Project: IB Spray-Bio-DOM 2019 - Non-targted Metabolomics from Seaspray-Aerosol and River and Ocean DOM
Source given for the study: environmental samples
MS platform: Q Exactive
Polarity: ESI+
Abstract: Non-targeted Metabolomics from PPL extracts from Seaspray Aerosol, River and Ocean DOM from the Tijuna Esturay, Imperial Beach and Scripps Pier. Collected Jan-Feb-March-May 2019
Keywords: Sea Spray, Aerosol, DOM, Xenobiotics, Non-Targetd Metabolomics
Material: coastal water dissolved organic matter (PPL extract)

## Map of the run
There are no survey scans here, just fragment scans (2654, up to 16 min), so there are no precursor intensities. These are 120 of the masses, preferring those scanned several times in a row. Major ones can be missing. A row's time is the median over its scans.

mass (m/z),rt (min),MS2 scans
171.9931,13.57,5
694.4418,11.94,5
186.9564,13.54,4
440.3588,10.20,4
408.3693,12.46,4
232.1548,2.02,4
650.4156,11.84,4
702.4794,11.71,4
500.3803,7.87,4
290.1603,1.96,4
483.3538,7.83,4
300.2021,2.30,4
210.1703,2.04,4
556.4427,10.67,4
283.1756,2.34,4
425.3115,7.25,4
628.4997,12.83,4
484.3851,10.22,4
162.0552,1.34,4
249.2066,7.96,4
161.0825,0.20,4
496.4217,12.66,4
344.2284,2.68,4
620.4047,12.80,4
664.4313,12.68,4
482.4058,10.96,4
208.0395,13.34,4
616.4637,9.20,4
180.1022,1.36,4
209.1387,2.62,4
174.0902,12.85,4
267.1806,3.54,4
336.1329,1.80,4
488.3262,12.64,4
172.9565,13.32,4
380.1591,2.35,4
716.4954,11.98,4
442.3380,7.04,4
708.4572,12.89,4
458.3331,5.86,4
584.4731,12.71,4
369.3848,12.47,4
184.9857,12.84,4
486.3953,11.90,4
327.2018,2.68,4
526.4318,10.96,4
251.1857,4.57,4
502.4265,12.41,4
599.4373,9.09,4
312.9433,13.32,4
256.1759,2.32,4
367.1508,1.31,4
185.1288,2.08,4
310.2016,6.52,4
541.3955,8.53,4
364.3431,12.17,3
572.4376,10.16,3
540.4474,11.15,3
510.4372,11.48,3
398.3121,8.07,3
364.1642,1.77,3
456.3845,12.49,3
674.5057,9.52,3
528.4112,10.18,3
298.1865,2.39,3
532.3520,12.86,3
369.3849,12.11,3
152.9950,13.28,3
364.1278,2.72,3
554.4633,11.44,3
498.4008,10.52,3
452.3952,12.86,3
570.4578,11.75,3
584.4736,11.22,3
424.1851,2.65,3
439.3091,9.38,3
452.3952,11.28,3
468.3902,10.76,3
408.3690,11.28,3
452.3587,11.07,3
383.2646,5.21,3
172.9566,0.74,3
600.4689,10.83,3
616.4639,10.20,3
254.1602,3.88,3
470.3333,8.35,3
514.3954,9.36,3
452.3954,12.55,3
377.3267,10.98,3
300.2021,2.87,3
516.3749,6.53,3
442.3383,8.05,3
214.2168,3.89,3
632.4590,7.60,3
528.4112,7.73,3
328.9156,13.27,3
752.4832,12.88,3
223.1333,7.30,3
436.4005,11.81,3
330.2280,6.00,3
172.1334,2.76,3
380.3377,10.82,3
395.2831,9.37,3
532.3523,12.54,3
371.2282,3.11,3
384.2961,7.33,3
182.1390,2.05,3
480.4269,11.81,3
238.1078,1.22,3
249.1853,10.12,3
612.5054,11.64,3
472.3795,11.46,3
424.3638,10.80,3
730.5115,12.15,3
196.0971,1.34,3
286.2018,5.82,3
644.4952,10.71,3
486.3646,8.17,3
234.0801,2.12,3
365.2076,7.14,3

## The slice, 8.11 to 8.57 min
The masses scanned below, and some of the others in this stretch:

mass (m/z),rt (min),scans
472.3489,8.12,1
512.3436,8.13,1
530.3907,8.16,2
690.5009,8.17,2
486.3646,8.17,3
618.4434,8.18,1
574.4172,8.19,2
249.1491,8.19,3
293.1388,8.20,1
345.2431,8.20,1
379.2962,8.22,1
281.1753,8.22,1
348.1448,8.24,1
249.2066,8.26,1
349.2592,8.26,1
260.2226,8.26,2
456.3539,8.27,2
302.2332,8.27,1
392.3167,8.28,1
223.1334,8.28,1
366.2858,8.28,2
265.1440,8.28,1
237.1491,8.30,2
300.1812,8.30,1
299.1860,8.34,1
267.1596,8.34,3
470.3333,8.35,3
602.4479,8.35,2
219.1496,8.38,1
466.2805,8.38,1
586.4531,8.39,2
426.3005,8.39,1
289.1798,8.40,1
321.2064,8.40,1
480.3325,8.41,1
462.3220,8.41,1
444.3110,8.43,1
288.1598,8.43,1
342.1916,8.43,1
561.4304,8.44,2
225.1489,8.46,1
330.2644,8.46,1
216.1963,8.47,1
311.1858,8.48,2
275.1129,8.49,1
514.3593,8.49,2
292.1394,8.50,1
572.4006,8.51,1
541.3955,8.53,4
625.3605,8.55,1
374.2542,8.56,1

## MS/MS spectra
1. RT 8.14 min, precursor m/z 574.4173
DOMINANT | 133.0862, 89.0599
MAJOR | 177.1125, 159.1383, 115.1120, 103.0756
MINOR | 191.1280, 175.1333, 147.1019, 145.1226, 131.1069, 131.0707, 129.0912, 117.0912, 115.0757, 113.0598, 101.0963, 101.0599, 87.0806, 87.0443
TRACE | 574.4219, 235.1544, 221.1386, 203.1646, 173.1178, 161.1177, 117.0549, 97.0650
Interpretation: Ion C27H60NO11+, likely [M+NH4]+ of C27H56O11; structure open. Confidence 0.98. Class: Organooxygen compounds.
Peak formulas, by exact mass: m/z 87.0443 C4H7O2+ | m/z 87.0806 C5H11O+ | m/z 89.0599 C4H9O2+ | m/z 101.0599 C5H9O2+ | m/z 101.0963 C6H13O+ | m/z 103.0756 C5H11O2+ | m/z 113.0598 C6H9O2+ | m/z 115.0757 C6H11O2+ | m/z 115.1120 C7H15O+ | m/z 117.0912 C6H13O2+ | m/z 129.0912 C7H13O2+ | m/z 131.0707 C6H11O3+ | m/z 131.1069 C7H15O2+ | m/z 133.0862 C6H13O3+ | m/z 145.1226 C8H17O2+ | m/z 147.1019 C7H15O3+ | m/z 159.1383 C9H19O2+ | m/z 175.1333 C9H19O3+ | m/z 177.1125 C8H17O4+ | m/z 191.1280 C9H19O4+ | m/z 574.4219 C27H60NO11+ (precursor)

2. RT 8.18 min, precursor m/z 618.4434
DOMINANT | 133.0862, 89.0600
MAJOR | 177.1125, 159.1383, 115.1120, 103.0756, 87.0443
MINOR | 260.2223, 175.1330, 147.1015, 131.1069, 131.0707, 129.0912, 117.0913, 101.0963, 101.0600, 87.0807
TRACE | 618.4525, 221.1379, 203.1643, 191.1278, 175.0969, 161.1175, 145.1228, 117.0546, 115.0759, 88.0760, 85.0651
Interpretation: Ion C29H64NO12+, likely [M+NH4]+ of C29H60O12; structure open. Confidence 0.96. Class: Organooxygen compounds.
Peak formulas, by exact mass: m/z 87.0443 C4H7O2+ | m/z 87.0807 C5H11O+ | m/z 89.0600 C4H9O2+ | m/z 101.0600 C5H9O2+ | m/z 101.0963 C6H13O+ | m/z 103.0756 C5H11O2+ | m/z 115.1120 C7H15O+ | m/z 117.0913 C6H13O2+ | m/z 129.0912 C7H13O2+ | m/z 131.0707 C6H11O3+ | m/z 131.1069 C7H15O2+ | m/z 133.0862 C6H13O3+ | m/z 147.1015 C7H15O3+ | m/z 159.1383 C9H19O2+ | m/z 175.1330 C9H19O3+ | m/z 177.1125 C8H17O4+ | m/z 260.2223 C14H30NO3+

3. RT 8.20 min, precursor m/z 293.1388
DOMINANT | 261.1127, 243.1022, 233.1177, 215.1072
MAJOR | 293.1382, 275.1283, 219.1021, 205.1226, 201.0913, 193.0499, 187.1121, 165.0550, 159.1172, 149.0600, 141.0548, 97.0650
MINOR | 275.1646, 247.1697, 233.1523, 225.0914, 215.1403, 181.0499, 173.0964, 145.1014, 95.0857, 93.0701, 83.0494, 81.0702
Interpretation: Ion formula C16H21O5+; adduct and structure open. Confidence 1.00.
Peak formulas, by exact mass: m/z 81.0702 C6H9+ | m/z 83.0494 C5H7O+ | m/z 93.0701 C7H9+ | m/z 95.0857 C7H11+ | m/z 97.0650 C6H9O+ | m/z 141.0548 C7H9O3+ | m/z 145.1014 C11H13+ | m/z 149.0600 C9H9O2+ | m/z 159.1172 C12H15+ | m/z 165.0550 C9H9O3+ | m/z 173.0964 C12H13O+ | m/z 181.0499 C9H9O4+ | m/z 187.1121 C13H15O+ | m/z 193.0499 C10H9O4+ | m/z 201.0913 C13H13O2+ (loss of C3H8O3) | m/z 205.1226 C13H17O2+ (loss of C3H4O3) | m/z 215.1072 C14H15O2+ (loss of C2H6O3) | m/z 219.1021 C13H15O3+ (loss of C3H6O2) | m/z 225.0914 C15H13O2+ | m/z 233.1177 C14H17O3+ (loss of C2H4O2) | m/z 243.1022 C15H15O3+ | m/z 261.1127 C15H17O4+ (loss of CH4O) | m/z 275.1283 C16H19O4+ (loss of H2O) | m/z 293.1382 C16H21O5+ (precursor)

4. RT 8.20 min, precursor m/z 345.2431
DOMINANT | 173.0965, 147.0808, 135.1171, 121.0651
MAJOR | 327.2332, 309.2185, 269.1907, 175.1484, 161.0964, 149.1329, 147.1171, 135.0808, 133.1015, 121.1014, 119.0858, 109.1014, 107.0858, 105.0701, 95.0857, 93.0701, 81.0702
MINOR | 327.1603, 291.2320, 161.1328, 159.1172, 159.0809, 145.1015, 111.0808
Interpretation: Ion formula C22H33O3+; adduct and structure open. Confidence 1.00. Class: Steroids and steroid derivatives.
Peak formulas, by exact mass: m/z 81.0702 C6H9+ | m/z 93.0701 C7H9+ | m/z 95.0857 C7H11+ | m/z 105.0701 C8H9+ | m/z 107.0858 C8H11+ | m/z 109.1014 C8H13+ | m/z 111.0808 C7H11O+ | m/z 119.0858 C9H11+ | m/z 121.0651 C8H9O+ | m/z 121.1014 C9H13+ | m/z 133.1015 C10H13+ | m/z 135.0808 C9H11O+ | m/z 135.1171 C10H15+ | m/z 145.1015 C11H13+ | m/z 147.0808 C10H11O+ | m/z 147.1171 C11H15+ | m/z 149.1329 C11H17+ | m/z 159.0809 C11H11O+ | m/z 159.1172 C12H15+ | m/z 161.0964 C11H13O+ | m/z 161.1328 C12H17+ | m/z 173.0965 C12H13O+ | m/z 175.1484 C13H19+ | m/z 269.1907 C19H25O+ (loss of C3H8O2) | m/z 291.2320 C19H31O2+ (loss of C3H2O) | m/z 327.2332 C22H31O2+ (loss of H2O)

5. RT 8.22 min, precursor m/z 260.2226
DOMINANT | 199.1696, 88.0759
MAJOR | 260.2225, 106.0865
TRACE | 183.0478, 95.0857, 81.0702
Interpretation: Ion C14H30NO3+, likely [M+H]+ of C14H29NO3; structure open. Confidence 0.99. Class: Fatty Acyls.
Peak formulas, by exact mass: m/z 88.0759 C4H10NO+ | m/z 106.0865 C4H12NO2+ | m/z 199.1696 C12H23O2+ (loss of C2H7NO) | m/z 260.2225 C14H30NO3+ (precursor)

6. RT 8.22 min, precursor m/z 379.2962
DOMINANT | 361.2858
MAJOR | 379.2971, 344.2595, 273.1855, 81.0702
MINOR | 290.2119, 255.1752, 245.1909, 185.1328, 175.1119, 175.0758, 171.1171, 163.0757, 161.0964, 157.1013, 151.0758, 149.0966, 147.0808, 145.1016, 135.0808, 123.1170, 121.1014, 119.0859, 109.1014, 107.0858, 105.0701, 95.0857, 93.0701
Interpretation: Ion C22H39N2O3+, likely [M+H]+ of C22H38N2O3; structure open. Confidence 0.88.
Peak formulas, by exact mass: m/z 81.0702 C6H9+ | m/z 93.0701 C7H9+ | m/z 95.0857 C7H11+ | m/z 105.0701 C8H9+ | m/z 107.0858 C8H11+ | m/z 109.1014 C8H13+ | m/z 119.0859 C9H11+ | m/z 121.1014 C9H13+ | m/z 123.1170 C9H15+ | m/z 135.0808 C9H11O+ | m/z 145.1016 C11H13+ | m/z 147.0808 C10H11O+ | m/z 149.0966 C10H13O+ | m/z 151.0758 C9H11O2+ | m/z 157.1013 C12H13+ | m/z 161.0964 C11H13O+ | m/z 163.0757 C10H11O2+ | m/z 171.1171 C13H15+ | m/z 175.0758 C11H11O2+ | m/z 175.1119 C12H15O+ | m/z 185.1328 C14H17+ | m/z 245.1909 C17H25O+ | m/z 290.2119 C18H28NO2+ (loss of C4H11NO) | m/z 344.2595 C22H34NO2+ (loss of H2O + NH3) | m/z 361.2858 C22H37N2O2+ (loss of H2O) | m/z 379.2971 C22H39N2O3+ (precursor)

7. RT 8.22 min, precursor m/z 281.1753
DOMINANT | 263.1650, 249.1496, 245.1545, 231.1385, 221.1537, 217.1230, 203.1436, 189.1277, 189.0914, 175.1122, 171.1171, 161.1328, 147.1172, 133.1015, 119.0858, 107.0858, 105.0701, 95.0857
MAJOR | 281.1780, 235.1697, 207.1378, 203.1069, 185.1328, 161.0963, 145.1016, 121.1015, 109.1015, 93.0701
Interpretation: Ion C16H25O4+, likely [M+H]+ of C16H24O4; structure open. Confidence 0.86.
Peak formulas, by exact mass: m/z 93.0701 C7H9+ | m/z 95.0857 C7H11+ | m/z 105.0701 C8H9+ | m/z 107.0858 C8H11+ | m/z 109.1015 C8H13+ | m/z 119.0858 C9H11+ | m/z 121.1015 C9H13+ | m/z 133.1015 C10H13+ | m/z 145.1016 C11H13+ | m/z 147.1172 C11H15+ | m/z 161.0963 C11H13O+ | m/z 161.1328 C12H17+ | m/z 171.1171 C13H15+ | m/z 175.1122 C12H15O+ | m/z 185.1328 C14H17+ | m/z 189.1277 C13H17O+ (loss of C3H8O3) | m/z 203.1069 C13H15O2+ | m/z 203.1436 C14H19O+ (loss of C2H6O3) | m/z 207.1378 C13H19O2+ (loss of C3H6O2) | m/z 217.1230 C14H17O2+ | m/z 221.1537 C14H21O2+ (loss of C2H4O2) | m/z 231.1385 C15H19O2+ | m/z 235.1697 C15H23O2+ (loss of CH2O2) | m/z 245.1545 C16H21O2+ (loss of 2 H2O) | m/z 249.1496 C15H21O3+ (loss of CH4O) | m/z 263.1650 C16H23O3+ (loss of H2O) | m/z 281.1780 C16H25O4+ (precursor)

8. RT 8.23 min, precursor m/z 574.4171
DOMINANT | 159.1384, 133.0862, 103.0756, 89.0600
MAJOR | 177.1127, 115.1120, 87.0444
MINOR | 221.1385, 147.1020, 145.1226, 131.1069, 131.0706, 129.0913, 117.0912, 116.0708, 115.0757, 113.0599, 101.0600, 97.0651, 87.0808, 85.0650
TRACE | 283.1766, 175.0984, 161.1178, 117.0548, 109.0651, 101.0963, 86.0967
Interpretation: Ion C27H60NO11+, likely [M+NH4]+ of C27H56O11; structure open. Confidence 0.97. Class: Organooxygen compounds.
Peak formulas, by exact mass: m/z 85.0650 C5H9O+ | m/z 87.0444 C4H7O2+ | m/z 87.0808 C5H11O+ | m/z 89.0600 C4H9O2+ | m/z 97.0651 C6H9O+ | m/z 101.0600 C5H9O2+ | m/z 103.0756 C5H11O2+ | m/z 113.0599 C6H9O2+ | m/z 115.0757 C6H11O2+ | m/z 115.1120 C7H15O+ | m/z 117.0912 C6H13O2+ | m/z 129.0913 C7H13O2+ | m/z 131.0706 C6H11O3+ | m/z 131.1069 C7H15O2+ | m/z 133.0862 C6H13O3+ | m/z 145.1226 C8H17O2+ | m/z 147.1020 C7H15O3+ | m/z 159.1384 C9H19O2+ | m/z 177.1127 C8H17O4+ | m/z 221.1385 C10H21O5+

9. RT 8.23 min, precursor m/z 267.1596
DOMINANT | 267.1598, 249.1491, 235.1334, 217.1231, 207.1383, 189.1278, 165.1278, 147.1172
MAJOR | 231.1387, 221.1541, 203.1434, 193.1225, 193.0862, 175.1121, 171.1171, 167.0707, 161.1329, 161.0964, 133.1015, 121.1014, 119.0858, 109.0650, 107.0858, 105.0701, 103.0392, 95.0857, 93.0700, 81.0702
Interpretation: Ion formula C15H23O4+; adduct and structure open. Confidence 1.00.
Peak formulas, by exact mass: m/z 81.0702 C6H9+ | m/z 93.0700 C7H9+ | m/z 95.0857 C7H11+ | m/z 103.0392 C4H7O3+ | m/z 105.0701 C8H9+ | m/z 107.0858 C8H11+ | m/z 109.0650 C7H9O+ | m/z 119.0858 C9H11+ | m/z 121.1014 C9H13+ | m/z 133.1015 C10H13+ | m/z 147.1172 C11H15+ | m/z 161.0964 C11H13O+ | m/z 161.1329 C12H17+ | m/z 165.1278 C11H17O+ | m/z 167.0707 C9H11O3+ | m/z 171.1171 C13H15+ | m/z 175.1121 C12H15O+ (loss of C3H8O3) | m/z 189.1278 C13H17O+ (loss of C2H6O3) | m/z 193.0862 C11H13O3+ (loss of C4H10O) | m/z 193.1225 C12H17O2+ (loss of C3H6O2) | m/z 203.1434 C14H19O+ (loss of CH2O2 + H2O) | m/z 207.1383 C13H19O2+ (loss of C2H4O2) | m/z 217.1231 C14H17O2+ | m/z 221.1541 C14H21O2+ (loss of CH2O2) | m/z 231.1387 C15H19O2+ (loss of 2 H2O) | m/z 235.1334 C14H19O3+ (loss of CH4O) | m/z 249.1491 C15H21O3+ (loss of H2O) | m/z 267.1598 C15H23O4+ (precursor)

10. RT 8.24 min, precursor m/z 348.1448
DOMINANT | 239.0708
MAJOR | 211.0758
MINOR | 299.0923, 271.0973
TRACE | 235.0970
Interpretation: Ion C18H22NO6+, likely [M+NH4]+ of C18H18O6; structure open. Confidence 0.98.
Peak formulas, by exact mass: m/z 211.0758 C14H11O2+ | m/z 239.0708 C15H11O3+ | m/z 271.0973 C16H15O4+ (loss of C2H7NO2) | m/z 299.0923 C17H15O5+

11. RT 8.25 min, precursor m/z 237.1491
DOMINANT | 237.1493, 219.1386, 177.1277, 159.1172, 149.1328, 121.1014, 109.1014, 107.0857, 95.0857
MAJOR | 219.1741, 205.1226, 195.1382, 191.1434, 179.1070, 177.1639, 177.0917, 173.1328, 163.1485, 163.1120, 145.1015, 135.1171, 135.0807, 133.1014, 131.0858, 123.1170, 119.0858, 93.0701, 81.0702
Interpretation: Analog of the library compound (CC1=C(CCC(C)CC(=O)O)C2(C)CCCC(C)(C)C2C(=O)C1); mass difference -84.0939, -C6H12. Likely C14H20O3, observed as [M+H]+. The formula is firmer than the structure.
Peak formulas, by exact mass: m/z 81.0702 C6H9+ | m/z 93.0701 C7H9+ | m/z 95.0857 C7H11+ | m/z 107.0857 C8H11+ | m/z 109.1014 C8H13+ | m/z 119.0858 C9H11+ | m/z 121.1014 C9H13+ | m/z 123.1170 C9H15+ | m/z 131.0858 C10H11+ | m/z 133.1014 C10H13+ | m/z 135.0807 C9H11O+ | m/z 135.1171 C10H15+ | m/z 145.1015 C11H13+ (loss of C3H8O3) | m/z 149.1328 C11H17+ (loss of C3H4O3) | m/z 159.1172 C12H15+ (loss of C2H6O3) | m/z 163.1120 C11H15O+ (loss of C3H6O2) | m/z 173.1328 C13H17+ (loss of CH2O2 + H2O) | m/z 177.1277 C12H17O+ (loss of C2H4O2) | m/z 179.1070 C11H15O2+ (loss of C3H6O) | m/z 191.1434 C13H19O+ (loss of CH2O2) | m/z 219.1386 C14H19O2+ (loss of H2O) | m/z 237.1493 C14H21O3+ (precursor)

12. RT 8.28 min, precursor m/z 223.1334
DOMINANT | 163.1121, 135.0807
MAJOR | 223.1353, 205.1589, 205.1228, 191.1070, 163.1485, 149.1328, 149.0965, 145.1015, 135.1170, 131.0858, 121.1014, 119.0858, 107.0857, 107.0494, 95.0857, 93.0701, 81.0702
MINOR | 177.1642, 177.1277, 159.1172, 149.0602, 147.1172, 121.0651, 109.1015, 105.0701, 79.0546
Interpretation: Ion formula C13H19O3+; adduct and structure open. Confidence 1.00.
Peak formulas, by exact mass: m/z 79.0546 C6H7+ | m/z 81.0702 C6H9+ | m/z 93.0701 C7H9+ | m/z 95.0857 C7H11+ | m/z 105.0701 C8H9+ | m/z 107.0494 C7H7O+ | m/z 107.0857 C8H11+ | m/z 109.1015 C8H13+ | m/z 119.0858 C9H11+ | m/z 121.0651 C8H9O+ | m/z 121.1014 C9H13+ | m/z 131.0858 C10H11+ (loss of C3H8O3) | m/z 135.0807 C9H11O+ (loss of C4H8O2) | m/z 135.1170 C10H15+ (loss of C3H4O3) | m/z 145.1015 C11H13+ (loss of C2H6O3) | m/z 147.1172 C11H15+ (loss of C2H4O3) | m/z 149.0602 C9H9O2+ (loss of C4H10O) | m/z 149.0965 C10H13O+ (loss of C3H6O2) | m/z 149.1328 C11H17+ (loss of C2H2O3) | m/z 159.1172 C12H15+ (loss of CH2O2 + H2O) | m/z 163.1121 C11H15O+ (loss of C2H4O2) | m/z 177.1277 C12H17O+ (loss of CH2O2) | m/z 191.1070 C12H15O2+ (loss of CH4O) | m/z 205.1228 C13H17O2+ (loss of H2O) | m/z 223.1353 C13H19O3+ (precursor)

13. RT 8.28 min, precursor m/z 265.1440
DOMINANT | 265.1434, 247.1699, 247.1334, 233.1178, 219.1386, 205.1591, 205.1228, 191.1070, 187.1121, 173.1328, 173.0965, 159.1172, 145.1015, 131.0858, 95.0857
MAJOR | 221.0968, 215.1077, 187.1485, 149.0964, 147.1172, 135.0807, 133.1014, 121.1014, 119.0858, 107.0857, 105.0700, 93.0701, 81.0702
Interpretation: Ion formula C15H21O4+; adduct and structure open. Confidence 1.00.
Peak formulas, by exact mass: m/z 81.0702 C6H9+ | m/z 93.0701 C7H9+ | m/z 95.0857 C7H11+ | m/z 105.0700 C8H9+ | m/z 107.0857 C8H11+ | m/z 119.0858 C9H11+ | m/z 121.1014 C9H13+ | m/z 131.0858 C10H11+ | m/z 133.1014 C10H13+ | m/z 135.0807 C9H11O+ | m/z 145.1015 C11H13+ | m/z 147.1172 C11H15+ | m/z 149.0964 C10H13O+ | m/z 159.1172 C12H15+ | m/z 173.0965 C12H13O+ (loss of C3H8O3) | m/z 173.1328 C13H17+ (loss of C2H4O4) | m/z 187.1121 C13H15O+ (loss of C2H6O3) | m/z 187.1485 C14H19+ (loss of CH2O4) | m/z 191.1070 C12H15O2+ (loss of C3H6O2) | m/z 205.1228 C13H17O2+ (loss of C2H4O2) | m/z 215.1077 C14H15O2+ | m/z 219.1386 C14H19O2+ (loss of CH2O2) | m/z 233.1178 C14H17O3+ (loss of CH4O) | m/z 247.1334 C15H19O3+ (loss of H2O) | m/z 265.1434 C15H21O4+ (precursor)

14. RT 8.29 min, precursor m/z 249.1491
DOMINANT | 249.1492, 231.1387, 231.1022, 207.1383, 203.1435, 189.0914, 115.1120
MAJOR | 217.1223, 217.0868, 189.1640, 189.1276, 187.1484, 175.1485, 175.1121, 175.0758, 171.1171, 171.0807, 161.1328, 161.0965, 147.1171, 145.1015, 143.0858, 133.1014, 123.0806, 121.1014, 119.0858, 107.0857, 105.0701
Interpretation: Ion formula C15H21O3+; adduct and structure open. Confidence 1.00.
Peak formulas, by exact mass: m/z 105.0701 C8H9+ | m/z 107.0857 C8H11+ | m/z 115.1120 C7H15O+ | m/z 119.0858 C9H11+ | m/z 121.1014 C9H13+ | m/z 123.0806 C8H11O+ | m/z 133.1014 C10H13+ | m/z 143.0858 C11H11+ | m/z 145.1015 C11H13+ | m/z 147.1171 C11H15+ | m/z 161.0965 C11H13O+ (loss of C4H8O2) | m/z 161.1328 C12H17+ (loss of C3H4O3) | m/z 171.0807 C12H11O+ | m/z 171.1171 C13H15+ (loss of C2H6O3) | m/z 175.0758 C11H11O2+ (loss of C4H10O) | m/z 175.1121 C12H15O+ (loss of C3H6O2) | m/z 175.1485 C13H19+ (loss of C2H2O3) | m/z 187.1484 C14H19+ (loss of CH2O3) | m/z 189.0914 C12H13O2+ (loss of C3H8O) | m/z 189.1276 C13H17O+ (loss of C2H4O2) | m/z 203.1435 C14H19O+ (loss of CH2O2) | m/z 207.1383 C13H19O2+ (loss of C2H2O) | m/z 217.1223 C14H17O2+ (loss of CH4O) | m/z 231.1387 C15H19O2+ (loss of H2O) | m/z 249.1492 C15H21O3+ (precursor)

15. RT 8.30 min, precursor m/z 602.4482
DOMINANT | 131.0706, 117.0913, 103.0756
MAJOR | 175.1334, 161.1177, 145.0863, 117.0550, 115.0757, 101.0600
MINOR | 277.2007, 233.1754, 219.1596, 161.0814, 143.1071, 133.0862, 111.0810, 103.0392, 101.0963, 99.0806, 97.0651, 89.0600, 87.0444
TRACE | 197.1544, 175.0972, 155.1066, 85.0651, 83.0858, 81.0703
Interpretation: Ion C29H64NO11+, likely [M+NH4]+ of C29H60O11; structure open. Confidence 0.95.
Peak formulas, by exact mass: m/z 87.0444 C4H7O2+ | m/z 89.0600 C4H9O2+ | m/z 97.0651 C6H9O+ | m/z 99.0806 C6H11O+ | m/z 101.0600 C5H9O2+ | m/z 101.0963 C6H13O+ | m/z 103.0392 C4H7O3+ | m/z 103.0756 C5H11O2+ | m/z 111.0810 C7H11O+ | m/z 115.0757 C6H11O2+ | m/z 117.0550 C5H9O3+ | m/z 117.0913 C6H13O2+ | m/z 131.0706 C6H11O3+ | m/z 133.0862 C6H13O3+ | m/z 143.1071 C8H15O2+ | m/z 145.0863 C7H13O3+ | m/z 161.0814 C7H13O4+ | m/z 161.1177 C8H17O3+ | m/z 175.1334 C9H19O3+ | m/z 219.1596 C11H23O4+ | m/z 233.1754 C12H25O4+ | m/z 277.2007 C14H29O5+

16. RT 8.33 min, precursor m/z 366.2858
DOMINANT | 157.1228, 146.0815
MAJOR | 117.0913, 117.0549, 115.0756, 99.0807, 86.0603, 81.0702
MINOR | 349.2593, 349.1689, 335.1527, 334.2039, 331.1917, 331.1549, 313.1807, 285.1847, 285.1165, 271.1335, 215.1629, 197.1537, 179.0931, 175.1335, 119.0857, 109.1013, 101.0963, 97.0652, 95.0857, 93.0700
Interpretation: Ion formula C18H40NO6+; adduct and structure open. Confidence 0.93.
Peak formulas, by exact mass: m/z 81.0702 C6H9+ | m/z 93.0700 C7H9+ | m/z 95.0857 C7H11+ | m/z 97.0652 C6H9O+ | m/z 99.0807 C6H11O+ | m/z 101.0963 C6H13O+ | m/z 109.1013 C8H13+ | m/z 115.0756 C6H11O2+ | m/z 117.0549 C5H9O3+ | m/z 117.0913 C6H13O2+ | m/z 119.0857 C9H11+ | m/z 157.1228 C9H17O2+ | m/z 175.1335 C9H19O3+ | m/z 197.1537 C12H21O2+ | m/z 349.2593 C18H37O6+ (loss of NH3)

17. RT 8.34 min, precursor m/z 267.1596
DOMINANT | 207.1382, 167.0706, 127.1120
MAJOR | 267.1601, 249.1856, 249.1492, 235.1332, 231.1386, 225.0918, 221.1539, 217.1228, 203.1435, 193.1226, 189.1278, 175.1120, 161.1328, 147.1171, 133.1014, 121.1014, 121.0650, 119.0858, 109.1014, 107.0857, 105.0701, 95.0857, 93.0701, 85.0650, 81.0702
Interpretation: Ion formula C15H23O4+; adduct and structure open. Confidence 1.00.
Peak formulas, by exact mass: m/z 81.0702 C6H9+ | m/z 85.0650 C5H9O+ | m/z 93.0701 C7H9+ | m/z 95.0857 C7H11+ | m/z 105.0701 C8H9+ | m/z 107.0857 C8H11+ | m/z 109.1014 C8H13+ | m/z 119.0858 C9H11+ | m/z 121.0650 C8H9O+ | m/z 121.1014 C9H13+ | m/z 127.1120 C8H15O+ | m/z 133.1014 C10H13+ | m/z 147.1171 C11H15+ | m/z 161.1328 C12H17+ | m/z 167.0706 C9H11O3+ | m/z 175.1120 C12H15O+ (loss of C3H8O3) | m/z 189.1278 C13H17O+ (loss of C2H6O3) | m/z 193.1226 C12H17O2+ (loss of C3H6O2) | m/z 203.1435 C14H19O+ (loss of CH2O2 + H2O) | m/z 207.1382 C13H19O2+ (loss of C2H4O2) | m/z 217.1228 C14H17O2+ | m/z 221.1539 C14H21O2+ (loss of CH2O2) | m/z 231.1386 C15H19O2+ (loss of 2 H2O) | m/z 235.1332 C14H19O3+ (loss of CH4O) | m/z 249.1492 C15H21O3+ (loss of H2O) | m/z 267.1601 C15H23O4+ (precursor)

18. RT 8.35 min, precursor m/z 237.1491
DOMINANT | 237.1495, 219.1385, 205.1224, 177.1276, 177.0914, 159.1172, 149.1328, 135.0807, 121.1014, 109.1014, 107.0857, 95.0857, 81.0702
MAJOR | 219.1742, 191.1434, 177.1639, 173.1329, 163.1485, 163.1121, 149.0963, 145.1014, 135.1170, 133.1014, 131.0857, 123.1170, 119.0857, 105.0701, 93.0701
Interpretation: Ion formula C14H21O3+; adduct and structure open. Confidence 1.00.
Peak formulas, by exact mass: m/z 81.0702 C6H9+ | m/z 93.0701 C7H9+ | m/z 95.0857 C7H11+ | m/z 105.0701 C8H9+ | m/z 107.0857 C8H11+ | m/z 109.1014 C8H13+ | m/z 119.0857 C9H11+ | m/z 121.1014 C9H13+ | m/z 123.1170 C9H15+ | m/z 131.0857 C10H11+ | m/z 133.1014 C10H13+ | m/z 135.0807 C9H11O+ | m/z 135.1170 C10H15+ | m/z 145.1014 C11H13+ (loss of C3H8O3) | m/z 149.0963 C10H13O+ (loss of C4H8O2) | m/z 149.1328 C11H17+ (loss of C3H4O3) | m/z 159.1172 C12H15+ (loss of C2H6O3) | m/z 163.1121 C11H15O+ (loss of C3H6O2) | m/z 163.1485 C12H19+ (loss of C2H2O3) | m/z 173.1329 C13H17+ (loss of CH2O2 + H2O) | m/z 177.0914 C11H13O2+ (loss of C3H8O) | m/z 177.1276 C12H17O+ (loss of C2H4O2) | m/z 191.1434 C13H19O+ (loss of CH2O2) | m/z 205.1224 C13H17O2+ (loss of CH4O) | m/z 219.1385 C14H19O2+ (loss of H2O) | m/z 237.1495 C14H21O3+ (precursor)

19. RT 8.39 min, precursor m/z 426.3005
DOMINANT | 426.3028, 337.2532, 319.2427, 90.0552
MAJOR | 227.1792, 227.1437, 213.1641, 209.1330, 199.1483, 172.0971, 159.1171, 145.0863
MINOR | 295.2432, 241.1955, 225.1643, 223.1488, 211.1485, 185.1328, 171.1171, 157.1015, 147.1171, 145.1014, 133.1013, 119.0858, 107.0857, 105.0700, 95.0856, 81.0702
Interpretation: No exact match. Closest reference: Alanine conjugated chenodeoxycholic acid, CC(NC(=O)CCC(C)C1CCC2C3C(O)CC4CC(O)CCC4(C)C3CCC12C)C(=O)O ([M+H-2H2O]+ 428.3159), shifted by -2.0157 (-H2). Ion formula C27H40NO3+. The scaffold is a hypothesis.
Peak formulas, by exact mass: m/z 81.0702 C6H9+ | m/z 90.0552 C3H8NO2+ | m/z 95.0856 C7H11+ | m/z 105.0700 C8H9+ | m/z 107.0857 C8H11+ | m/z 119.0858 C9H11+ | m/z 133.1013 C10H13+ | m/z 145.1014 C11H13+ | m/z 147.1171 C11H15+ | m/z 157.1015 C12H13+ | m/z 159.1171 C12H15+ | m/z 171.1171 C13H15+ | m/z 172.0971 C8H14NO3+ | m/z 185.1328 C14H17+ | m/z 199.1483 C15H19+ | m/z 209.1330 C16H17+ | m/z 211.1485 C16H19+ | m/z 213.1641 C16H21+ | m/z 225.1643 C17H21+ | m/z 227.1437 C16H19O+ | m/z 227.1792 C17H23+ | m/z 241.1955 C18H25+ | m/z 319.2427 C24H31+ | m/z 337.2532 C24H33O+ (loss of C3H7NO2) | m/z 426.3028 C27H40NO3+ (precursor)

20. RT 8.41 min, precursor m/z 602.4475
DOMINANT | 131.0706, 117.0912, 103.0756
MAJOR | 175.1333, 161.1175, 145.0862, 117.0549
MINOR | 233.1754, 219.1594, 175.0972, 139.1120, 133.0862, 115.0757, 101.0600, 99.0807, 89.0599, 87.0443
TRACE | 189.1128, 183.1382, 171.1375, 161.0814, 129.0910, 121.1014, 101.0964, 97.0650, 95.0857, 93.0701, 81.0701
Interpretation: Ion C29H64NO11+, likely [M+NH4]+ of C29H60O11; structure open. Confidence 0.95.
Peak formulas, by exact mass: m/z 87.0443 C4H7O2+ | m/z 89.0599 C4H9O2+ | m/z 99.0807 C6H11O+ | m/z 101.0600 C5H9O2+ | m/z 103.0756 C5H11O2+ | m/z 115.0757 C6H11O2+ | m/z 117.0549 C5H9O3+ | m/z 117.0912 C6H13O2+ | m/z 131.0706 C6H11O3+ | m/z 133.0862 C6H13O3+ | m/z 139.1120 C9H15O+ | m/z 145.0862 C7H13O3+ | m/z 161.1175 C8H17O3+ | m/z 175.0972 C8H15O4+ | m/z 175.1333 C9H19O3+ | m/z 219.1594 C11H23O4+ | m/z 233.1754 C12H25O4+

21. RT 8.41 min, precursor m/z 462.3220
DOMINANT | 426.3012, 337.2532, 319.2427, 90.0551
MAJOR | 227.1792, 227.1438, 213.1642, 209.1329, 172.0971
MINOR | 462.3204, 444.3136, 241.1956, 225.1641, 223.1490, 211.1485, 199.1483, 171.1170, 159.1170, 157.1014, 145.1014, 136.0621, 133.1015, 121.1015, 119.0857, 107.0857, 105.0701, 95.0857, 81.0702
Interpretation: [M+H-H2O]+ of Ala-CA (C27H45NO6); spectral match. CC(NC(=O)CCC(C)C1CCC2C3C(O)CC4CC(O)CCC4(C)C3CC(O)C12C)C(=O)O.
Peak formulas, by exact mass: m/z 81.0702 C6H9+ | m/z 90.0551 C3H8NO2+ | m/z 105.0701 C8H9+ | m/z 107.0857 C8H11+ | m/z 119.0857 C9H11+ | m/z 133.1015 C10H13+ | m/z 145.1014 C11H13+ | m/z 157.1014 C12H13+ | m/z 159.1170 C12H15+ | m/z 171.1170 C13H15+ | m/z 172.0971 C8H14NO3+ | m/z 199.1483 C15H19+ | m/z 209.1329 C16H17+ | m/z 211.1485 C16H19+ | m/z 213.1642 C16H21+ | m/z 223.1490 C17H19+ | m/z 225.1641 C17H21+ | m/z 227.1438 C16H19O+ | m/z 227.1792 C17H23+ | m/z 241.1956 C18H25+ | m/z 319.2427 C24H31+ | m/z 337.2532 C24H33O+ | m/z 426.3012 C27H40NO3+ (loss of 2 H2O) | m/z 462.3204 C27H44NO5+ (precursor)

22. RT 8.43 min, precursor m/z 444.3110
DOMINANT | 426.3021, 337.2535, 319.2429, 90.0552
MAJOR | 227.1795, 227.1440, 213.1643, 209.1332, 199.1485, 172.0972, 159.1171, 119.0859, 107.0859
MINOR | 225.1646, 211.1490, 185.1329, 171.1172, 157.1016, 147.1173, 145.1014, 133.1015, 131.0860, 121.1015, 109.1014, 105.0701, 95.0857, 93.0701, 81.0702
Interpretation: Elutes with scan 21, and together they fit one molecule, C27H45NO6, as [M+H-H2O]+ there and [M+H-2H2O]+ here. [M+H-2H2O]+ of C27H45NO6: Ala-CA, CC(NC(=O)CCC(C)C1CCC2C3C(O)CC4CC(O)CCC4(C)C3CC(O)C12C)C(=O)O, or an isomer much like it. Confidence 0.92. Class: Steroids and steroid derivatives.
Chance of each structure for C27H45NO6 [M+H-2H2O]+: Ala-CA, CC(NC(=O)CCC(C)C1CCC2C3C(O)CC4CC(O)CCC4(C)C3CC(O)C12C)C(=O)O 0.46 | Cholylsarcosine, CC(CCC(=O)N(C)CC(=O)O)C1CCC2C3C(O)CC4CC(O)CCC4(C)C3CC(O)C12C 0.16 | something else 0.38
Peak formulas, by exact mass: m/z 81.0702 C6H9+ | m/z 90.0552 C3H8NO2+ | m/z 93.0701 C7H9+ | m/z 95.0857 C7H11+ | m/z 105.0701 C8H9+ | m/z 107.0859 C8H11+ | m/z 109.1014 C8H13+ | m/z 119.0859 C9H11+ | m/z 121.1015 C9H13+ | m/z 131.0860 C10H11+ | m/z 133.1015 C10H13+ | m/z 145.1014 C11H13+ | m/z 147.1173 C11H15+ | m/z 157.1016 C12H13+ | m/z 159.1171 C12H15+ | m/z 171.1172 C13H15+ | m/z 172.0972 C8H14NO3+ | m/z 185.1329 C14H17+ | m/z 199.1485 C15H19+ | m/z 209.1332 C16H17+ | m/z 211.1490 C16H19+ | m/z 213.1643 C16H21+ | m/z 225.1646 C17H21+ | m/z 227.1440 C16H19O+ | m/z 227.1795 C17H23+ | m/z 319.2429 C24H31+ | m/z 337.2535 C24H33O+ | m/z 426.3021 C27H40NO3+ (loss of H2O)

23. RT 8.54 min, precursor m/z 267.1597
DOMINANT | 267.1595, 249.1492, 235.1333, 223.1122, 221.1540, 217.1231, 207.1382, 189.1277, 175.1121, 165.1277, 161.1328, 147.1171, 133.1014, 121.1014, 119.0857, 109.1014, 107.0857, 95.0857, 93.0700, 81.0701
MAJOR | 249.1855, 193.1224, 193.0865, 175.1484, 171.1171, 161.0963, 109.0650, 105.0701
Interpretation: Ion formula C15H23O4+; adduct and structure open. Confidence 1.00.
Peak formulas, by exact mass: m/z 81.0701 C6H9+ | m/z 93.0700 C7H9+ | m/z 95.0857 C7H11+ | m/z 105.0701 C8H9+ | m/z 107.0857 C8H11+ | m/z 109.0650 C7H9O+ | m/z 109.1014 C8H13+ | m/z 119.0857 C9H11+ | m/z 121.1014 C9H13+ | m/z 133.1014 C10H13+ | m/z 147.1171 C11H15+ | m/z 161.0963 C11H13O+ | m/z 161.1328 C12H17+ | m/z 165.1277 C11H17O+ | m/z 171.1171 C13H15+ | m/z 175.1121 C12H15O+ (loss of C3H8O3) | m/z 175.1484 C13H19+ (loss of C2H4O4) | m/z 189.1277 C13H17O+ (loss of C2H6O3) | m/z 193.0865 C11H13O3+ (loss of C4H10O) | m/z 193.1224 C12H17O2+ (loss of C3H6O2) | m/z 207.1382 C13H19O2+ (loss of C2H4O2) | m/z 217.1231 C14H17O2+ | m/z 221.1540 C14H21O2+ (loss of CH2O2) | m/z 235.1333 C14H19O3+ (loss of CH4O) | m/z 249.1492 C15H21O3+ (loss of H2O) | m/z 267.1595 C15H23O4+ (precursor)

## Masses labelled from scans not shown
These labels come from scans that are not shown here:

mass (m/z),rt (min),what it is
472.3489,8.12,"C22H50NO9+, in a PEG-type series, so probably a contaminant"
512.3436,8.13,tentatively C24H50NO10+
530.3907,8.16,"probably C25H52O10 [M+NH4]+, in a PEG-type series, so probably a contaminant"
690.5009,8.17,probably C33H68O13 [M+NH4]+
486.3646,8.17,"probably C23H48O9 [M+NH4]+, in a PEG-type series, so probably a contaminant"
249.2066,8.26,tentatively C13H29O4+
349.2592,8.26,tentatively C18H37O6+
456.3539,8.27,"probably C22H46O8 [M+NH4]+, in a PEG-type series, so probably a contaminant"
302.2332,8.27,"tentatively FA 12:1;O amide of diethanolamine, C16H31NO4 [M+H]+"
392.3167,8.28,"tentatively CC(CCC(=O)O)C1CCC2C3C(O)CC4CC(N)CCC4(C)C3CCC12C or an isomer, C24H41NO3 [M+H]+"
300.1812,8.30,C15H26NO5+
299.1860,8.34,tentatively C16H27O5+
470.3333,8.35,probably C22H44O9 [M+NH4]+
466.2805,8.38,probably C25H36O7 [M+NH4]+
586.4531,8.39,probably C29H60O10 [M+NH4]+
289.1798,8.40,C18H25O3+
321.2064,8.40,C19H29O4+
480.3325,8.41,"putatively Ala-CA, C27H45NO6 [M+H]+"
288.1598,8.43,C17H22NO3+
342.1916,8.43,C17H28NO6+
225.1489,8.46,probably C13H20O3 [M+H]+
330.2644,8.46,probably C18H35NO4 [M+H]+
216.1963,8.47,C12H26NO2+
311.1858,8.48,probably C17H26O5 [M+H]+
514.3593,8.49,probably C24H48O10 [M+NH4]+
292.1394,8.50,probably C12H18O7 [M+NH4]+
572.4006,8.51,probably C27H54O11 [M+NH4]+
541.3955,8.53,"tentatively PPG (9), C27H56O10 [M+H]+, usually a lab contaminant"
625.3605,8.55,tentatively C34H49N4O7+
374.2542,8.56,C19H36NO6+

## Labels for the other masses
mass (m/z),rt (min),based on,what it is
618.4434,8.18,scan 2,"probably C29H60O12 [M+NH4]+, in a PEG-type series, so probably a contaminant"
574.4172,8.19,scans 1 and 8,"probably C27H56O11 [M+NH4]+, in a PEG-type series, so probably a contaminant"
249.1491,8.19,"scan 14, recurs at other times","C15H21O3+ (perhaps background, or a peak's tail)"
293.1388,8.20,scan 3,C16H21O5+
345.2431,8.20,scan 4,C22H33O3+
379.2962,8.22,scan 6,probably C22H38N2O3 [M+H]+
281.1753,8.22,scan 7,probably C16H24O4 [M+H]+
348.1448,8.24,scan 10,probably C18H18O6 [M+NH4]+
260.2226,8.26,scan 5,probably C14H29NO3 [M+H]+
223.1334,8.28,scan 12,C13H19O3+
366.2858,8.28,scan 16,C18H40NO6+
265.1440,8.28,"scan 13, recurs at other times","C15H21O4+ (perhaps background, or a peak's tail)"
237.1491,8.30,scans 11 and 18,probably C14H20O3 [M+H]+
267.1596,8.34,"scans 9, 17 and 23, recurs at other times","C15H23O4+ (perhaps background, or a peak's tail)"
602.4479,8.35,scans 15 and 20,probably C29H60O11 [M+NH4]+
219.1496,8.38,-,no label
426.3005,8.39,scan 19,C27H40NO3+
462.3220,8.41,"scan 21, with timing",probably [M+H-H2O]+ of the molecule that gives 480.3325 (putatively Ala-CA)
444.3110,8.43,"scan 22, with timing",probably [M+H-2H2O]+ of the molecule that gives 480.3325 (putatively Ala-CA)
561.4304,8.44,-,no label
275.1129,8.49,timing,probably [M+H]+ of the molecule that gives 292.1394 (C12H18O7)

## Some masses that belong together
- At 8.41 min, 3 masses probably come from one molecule, putatively Ala-CA (C27H45NO6): 480.3325 [M+H]+, 462.3220 [M+H-H2O]+ and 444.3110 [M+H-2H2O]+.
- At 8.50 min, 2 masses probably come from one molecule, C12H18O7: 292.1394 [M+NH4]+ and 275.1129 [M+H]+.